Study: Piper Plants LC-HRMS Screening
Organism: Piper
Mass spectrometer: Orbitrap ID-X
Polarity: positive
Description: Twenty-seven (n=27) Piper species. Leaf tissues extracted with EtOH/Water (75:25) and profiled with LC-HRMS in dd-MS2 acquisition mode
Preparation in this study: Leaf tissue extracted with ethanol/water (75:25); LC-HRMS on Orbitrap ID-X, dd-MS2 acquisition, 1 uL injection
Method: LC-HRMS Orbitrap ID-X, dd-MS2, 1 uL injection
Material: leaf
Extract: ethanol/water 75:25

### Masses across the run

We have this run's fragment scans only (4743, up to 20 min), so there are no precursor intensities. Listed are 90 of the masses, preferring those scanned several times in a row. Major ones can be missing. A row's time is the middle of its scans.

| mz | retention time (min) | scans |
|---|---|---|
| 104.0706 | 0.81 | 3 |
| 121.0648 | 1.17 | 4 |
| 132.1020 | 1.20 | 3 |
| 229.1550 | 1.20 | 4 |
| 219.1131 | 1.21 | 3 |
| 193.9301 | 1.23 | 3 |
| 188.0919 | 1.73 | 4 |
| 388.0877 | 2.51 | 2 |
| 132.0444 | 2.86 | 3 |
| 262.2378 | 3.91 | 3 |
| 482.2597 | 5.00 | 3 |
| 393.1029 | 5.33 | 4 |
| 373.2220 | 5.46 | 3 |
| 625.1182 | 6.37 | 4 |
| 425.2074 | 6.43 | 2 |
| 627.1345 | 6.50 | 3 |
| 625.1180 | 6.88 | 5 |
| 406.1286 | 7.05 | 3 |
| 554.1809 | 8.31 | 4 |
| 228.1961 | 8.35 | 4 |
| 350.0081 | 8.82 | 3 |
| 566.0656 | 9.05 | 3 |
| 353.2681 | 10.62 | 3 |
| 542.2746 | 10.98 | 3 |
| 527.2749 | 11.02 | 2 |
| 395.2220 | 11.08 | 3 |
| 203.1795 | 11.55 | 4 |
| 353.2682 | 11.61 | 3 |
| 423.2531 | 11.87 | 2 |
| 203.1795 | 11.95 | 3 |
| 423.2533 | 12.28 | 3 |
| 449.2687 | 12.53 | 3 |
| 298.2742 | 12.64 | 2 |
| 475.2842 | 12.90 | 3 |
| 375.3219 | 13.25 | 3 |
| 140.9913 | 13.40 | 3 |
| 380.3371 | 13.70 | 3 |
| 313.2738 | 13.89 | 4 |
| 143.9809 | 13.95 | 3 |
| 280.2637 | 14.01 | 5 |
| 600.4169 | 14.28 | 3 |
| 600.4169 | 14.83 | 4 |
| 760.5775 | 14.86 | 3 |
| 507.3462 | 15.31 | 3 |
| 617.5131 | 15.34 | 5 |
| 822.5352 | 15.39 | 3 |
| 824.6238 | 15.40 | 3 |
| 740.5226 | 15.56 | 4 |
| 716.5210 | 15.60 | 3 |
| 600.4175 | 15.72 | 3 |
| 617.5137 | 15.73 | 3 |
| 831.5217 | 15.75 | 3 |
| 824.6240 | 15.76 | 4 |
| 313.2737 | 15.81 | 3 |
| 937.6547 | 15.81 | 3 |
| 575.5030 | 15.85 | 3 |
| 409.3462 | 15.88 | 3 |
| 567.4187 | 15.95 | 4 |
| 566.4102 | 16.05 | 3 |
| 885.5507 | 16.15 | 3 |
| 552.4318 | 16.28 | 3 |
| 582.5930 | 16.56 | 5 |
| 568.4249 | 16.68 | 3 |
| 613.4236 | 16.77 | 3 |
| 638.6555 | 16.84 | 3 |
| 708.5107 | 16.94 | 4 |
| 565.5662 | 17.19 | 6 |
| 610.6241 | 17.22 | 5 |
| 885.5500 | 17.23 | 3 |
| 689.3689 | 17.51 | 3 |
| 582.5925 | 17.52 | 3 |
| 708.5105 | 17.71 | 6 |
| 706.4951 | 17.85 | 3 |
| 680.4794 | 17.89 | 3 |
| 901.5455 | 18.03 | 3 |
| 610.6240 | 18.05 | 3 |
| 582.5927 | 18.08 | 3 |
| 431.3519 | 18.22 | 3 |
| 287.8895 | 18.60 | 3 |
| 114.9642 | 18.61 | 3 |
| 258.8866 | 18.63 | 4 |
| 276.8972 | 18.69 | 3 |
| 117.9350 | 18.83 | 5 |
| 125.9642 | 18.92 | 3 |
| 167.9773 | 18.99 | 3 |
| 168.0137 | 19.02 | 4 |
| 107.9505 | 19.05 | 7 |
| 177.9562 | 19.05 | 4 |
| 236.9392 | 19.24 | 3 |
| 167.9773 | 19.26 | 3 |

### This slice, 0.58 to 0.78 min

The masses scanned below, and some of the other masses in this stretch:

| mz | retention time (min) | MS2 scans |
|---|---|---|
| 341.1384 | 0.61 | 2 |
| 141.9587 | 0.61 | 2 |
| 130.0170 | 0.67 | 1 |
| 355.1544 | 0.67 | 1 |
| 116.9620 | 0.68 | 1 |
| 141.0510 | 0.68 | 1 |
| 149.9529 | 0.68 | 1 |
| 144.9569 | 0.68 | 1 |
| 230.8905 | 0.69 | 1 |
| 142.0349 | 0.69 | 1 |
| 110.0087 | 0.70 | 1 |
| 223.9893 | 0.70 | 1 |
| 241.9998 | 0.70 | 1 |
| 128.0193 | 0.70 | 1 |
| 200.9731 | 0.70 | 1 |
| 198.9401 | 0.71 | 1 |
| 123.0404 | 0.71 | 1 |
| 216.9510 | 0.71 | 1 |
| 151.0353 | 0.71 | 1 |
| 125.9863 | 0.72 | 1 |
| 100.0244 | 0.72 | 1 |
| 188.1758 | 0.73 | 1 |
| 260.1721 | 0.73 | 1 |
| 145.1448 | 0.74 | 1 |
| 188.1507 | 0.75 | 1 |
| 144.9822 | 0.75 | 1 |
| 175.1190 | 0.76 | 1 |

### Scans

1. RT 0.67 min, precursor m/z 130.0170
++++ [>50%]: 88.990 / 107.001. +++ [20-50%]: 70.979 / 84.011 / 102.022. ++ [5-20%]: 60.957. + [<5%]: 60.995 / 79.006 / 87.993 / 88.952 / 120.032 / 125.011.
Losses from the precursor: CO to 102.022, CH2O2 to 84.011.

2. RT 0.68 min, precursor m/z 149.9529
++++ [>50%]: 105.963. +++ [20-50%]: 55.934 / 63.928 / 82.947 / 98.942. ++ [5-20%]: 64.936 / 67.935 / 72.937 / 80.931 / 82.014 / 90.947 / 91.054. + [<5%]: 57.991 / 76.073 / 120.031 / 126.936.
Reads as inorganic or metal-containing ion.

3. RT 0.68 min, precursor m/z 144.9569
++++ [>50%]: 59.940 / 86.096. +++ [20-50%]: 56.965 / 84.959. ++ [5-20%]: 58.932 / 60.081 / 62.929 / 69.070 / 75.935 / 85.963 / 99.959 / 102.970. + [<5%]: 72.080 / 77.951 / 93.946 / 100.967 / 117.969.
Reads as inorganic or metal-containing ion.

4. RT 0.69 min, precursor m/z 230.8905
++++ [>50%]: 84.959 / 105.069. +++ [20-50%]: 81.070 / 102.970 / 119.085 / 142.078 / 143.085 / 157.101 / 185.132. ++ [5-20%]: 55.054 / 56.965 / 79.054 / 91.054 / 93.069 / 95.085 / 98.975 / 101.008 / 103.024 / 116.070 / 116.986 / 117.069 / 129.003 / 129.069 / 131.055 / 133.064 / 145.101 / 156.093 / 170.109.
No annotation.

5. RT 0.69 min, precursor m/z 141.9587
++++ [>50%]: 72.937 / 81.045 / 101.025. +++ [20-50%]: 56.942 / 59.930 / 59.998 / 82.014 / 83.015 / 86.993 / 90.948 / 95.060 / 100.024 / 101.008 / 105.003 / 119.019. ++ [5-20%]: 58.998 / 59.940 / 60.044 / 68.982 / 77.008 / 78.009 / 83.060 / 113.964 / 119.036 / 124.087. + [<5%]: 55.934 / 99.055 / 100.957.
Reads as iron adduct ion (FeC3H4NO2+). This scan alone may not settle the call.

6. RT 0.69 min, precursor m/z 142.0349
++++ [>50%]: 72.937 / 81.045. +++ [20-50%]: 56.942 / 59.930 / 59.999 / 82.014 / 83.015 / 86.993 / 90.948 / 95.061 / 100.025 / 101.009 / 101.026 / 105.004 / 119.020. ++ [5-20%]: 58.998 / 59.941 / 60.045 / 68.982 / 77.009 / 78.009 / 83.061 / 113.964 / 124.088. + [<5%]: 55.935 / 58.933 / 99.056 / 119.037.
Losses from the precursor: C2H2O to 100.025, C2H4O2 to 82.014.

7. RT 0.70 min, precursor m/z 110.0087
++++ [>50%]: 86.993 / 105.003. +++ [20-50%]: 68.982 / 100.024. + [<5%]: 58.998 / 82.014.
Reads as magnesium adduct ion (MgC3H4NO2+).

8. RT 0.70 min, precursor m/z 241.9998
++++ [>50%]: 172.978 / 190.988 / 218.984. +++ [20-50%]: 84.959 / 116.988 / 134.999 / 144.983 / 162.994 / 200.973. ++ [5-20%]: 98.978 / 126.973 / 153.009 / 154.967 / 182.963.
Tentative composition C13H5ClNO2+. This ion alone may not settle the call.

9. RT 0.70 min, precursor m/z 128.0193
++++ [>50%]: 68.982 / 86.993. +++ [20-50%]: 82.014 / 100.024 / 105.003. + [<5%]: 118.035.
Reads as magnesium adduct ion (MgC3H6NO3+).

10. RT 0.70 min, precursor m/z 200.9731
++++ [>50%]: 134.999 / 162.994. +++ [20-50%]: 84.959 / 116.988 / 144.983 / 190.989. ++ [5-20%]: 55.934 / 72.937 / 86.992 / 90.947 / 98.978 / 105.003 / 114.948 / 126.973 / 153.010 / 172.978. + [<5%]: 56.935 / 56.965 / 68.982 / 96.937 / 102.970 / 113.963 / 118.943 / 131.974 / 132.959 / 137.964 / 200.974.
Tentative composition C11H2ClO2+. Much of the strong signal is not assigned to this ion.

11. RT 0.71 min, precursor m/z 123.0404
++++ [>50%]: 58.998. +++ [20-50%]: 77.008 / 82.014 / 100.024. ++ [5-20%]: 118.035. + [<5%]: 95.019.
Reads as magnesium adduct ion (MgC4H7N2O+).

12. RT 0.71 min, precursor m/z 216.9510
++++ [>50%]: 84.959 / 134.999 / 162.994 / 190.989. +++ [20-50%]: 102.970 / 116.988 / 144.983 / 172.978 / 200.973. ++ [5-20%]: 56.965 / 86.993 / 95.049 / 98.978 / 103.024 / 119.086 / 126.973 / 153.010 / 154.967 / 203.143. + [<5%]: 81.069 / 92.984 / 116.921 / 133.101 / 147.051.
No annotation.

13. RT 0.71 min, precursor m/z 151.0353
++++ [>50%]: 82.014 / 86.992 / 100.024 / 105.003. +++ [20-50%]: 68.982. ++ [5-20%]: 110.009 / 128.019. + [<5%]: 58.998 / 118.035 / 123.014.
Reads as magnesium adduct ion (MgC5H7N2O2+).

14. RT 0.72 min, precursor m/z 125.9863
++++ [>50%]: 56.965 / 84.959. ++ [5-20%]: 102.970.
Reads as inorganic or metal-containing ion.

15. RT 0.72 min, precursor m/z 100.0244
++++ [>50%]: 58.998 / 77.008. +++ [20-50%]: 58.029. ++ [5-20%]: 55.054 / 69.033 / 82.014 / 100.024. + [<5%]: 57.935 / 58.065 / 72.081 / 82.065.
Unassigned.

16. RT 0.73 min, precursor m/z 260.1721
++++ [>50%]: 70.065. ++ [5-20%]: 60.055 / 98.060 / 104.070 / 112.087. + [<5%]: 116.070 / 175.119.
Tentative composition C10H22N5O3+.
Peak assignments: m/z 70.065 C4H8N+; m/z 98.060 C5H8NO+; m/z 104.070 C4H10NO2+; m/z 112.087 C5H10N3+

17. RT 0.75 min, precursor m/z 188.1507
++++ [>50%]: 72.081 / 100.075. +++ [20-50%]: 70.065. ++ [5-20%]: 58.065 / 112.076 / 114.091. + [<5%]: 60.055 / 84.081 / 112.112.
Tentative composition C7H18N5O+. The call may need more than this one scan.
Possible structures for C7H17N5O [M+H]+ (probability): 2-amino-5-(diaminomethylideneamino)-N-methylpentanamide, CNC(=O)C(N)CCCN=C(N)N, p=0.44; none of these, p=0.56
Peak assignments: m/z 58.065 C3H8N+; m/z 70.065 C4H8N+; m/z 72.081 C4H10N+; m/z 84.081 C5H10N+; m/z 100.075 C5H10NO+

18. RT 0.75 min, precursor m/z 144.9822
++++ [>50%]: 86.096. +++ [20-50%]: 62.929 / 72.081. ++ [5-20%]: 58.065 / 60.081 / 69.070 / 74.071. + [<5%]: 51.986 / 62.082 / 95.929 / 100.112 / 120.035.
No confident match or formula.

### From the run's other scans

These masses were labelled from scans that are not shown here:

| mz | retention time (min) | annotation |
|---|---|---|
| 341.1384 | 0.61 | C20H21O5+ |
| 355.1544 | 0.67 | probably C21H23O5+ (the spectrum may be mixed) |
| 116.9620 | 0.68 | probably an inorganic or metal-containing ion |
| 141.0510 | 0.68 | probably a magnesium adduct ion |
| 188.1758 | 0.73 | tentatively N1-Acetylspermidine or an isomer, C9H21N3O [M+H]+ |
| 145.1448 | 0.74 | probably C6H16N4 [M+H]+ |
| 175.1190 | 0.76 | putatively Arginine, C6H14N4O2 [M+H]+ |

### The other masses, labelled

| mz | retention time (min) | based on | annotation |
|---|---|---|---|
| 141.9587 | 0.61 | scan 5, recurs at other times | probably an iron adduct ion (perhaps background, or a peak's tail) |
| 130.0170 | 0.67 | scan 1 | no label |
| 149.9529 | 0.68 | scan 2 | probably an inorganic or metal-containing ion |
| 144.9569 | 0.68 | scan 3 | probably an inorganic or metal-containing ion |
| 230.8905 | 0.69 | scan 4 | no label |
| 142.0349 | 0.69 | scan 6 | no label |
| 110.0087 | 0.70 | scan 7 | probably a magnesium adduct ion |
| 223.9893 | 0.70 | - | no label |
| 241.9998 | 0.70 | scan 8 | tentatively C13H5ClNO2+ |
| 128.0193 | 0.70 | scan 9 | probably a magnesium adduct ion |
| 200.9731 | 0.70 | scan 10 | tentatively C11H2ClO2+ (the spectrum may be mixed) |
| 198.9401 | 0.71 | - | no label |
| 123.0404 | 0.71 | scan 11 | probably a magnesium adduct ion |
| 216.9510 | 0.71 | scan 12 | no label |
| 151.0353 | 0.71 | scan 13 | probably a magnesium adduct ion |
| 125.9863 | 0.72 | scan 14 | probably an inorganic or metal-containing ion |
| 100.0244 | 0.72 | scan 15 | no label |
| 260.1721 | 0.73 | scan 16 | tentatively C10H22N5O3+ |
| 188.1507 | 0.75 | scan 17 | tentatively C7H18N5O+ |
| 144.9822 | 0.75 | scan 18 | no label |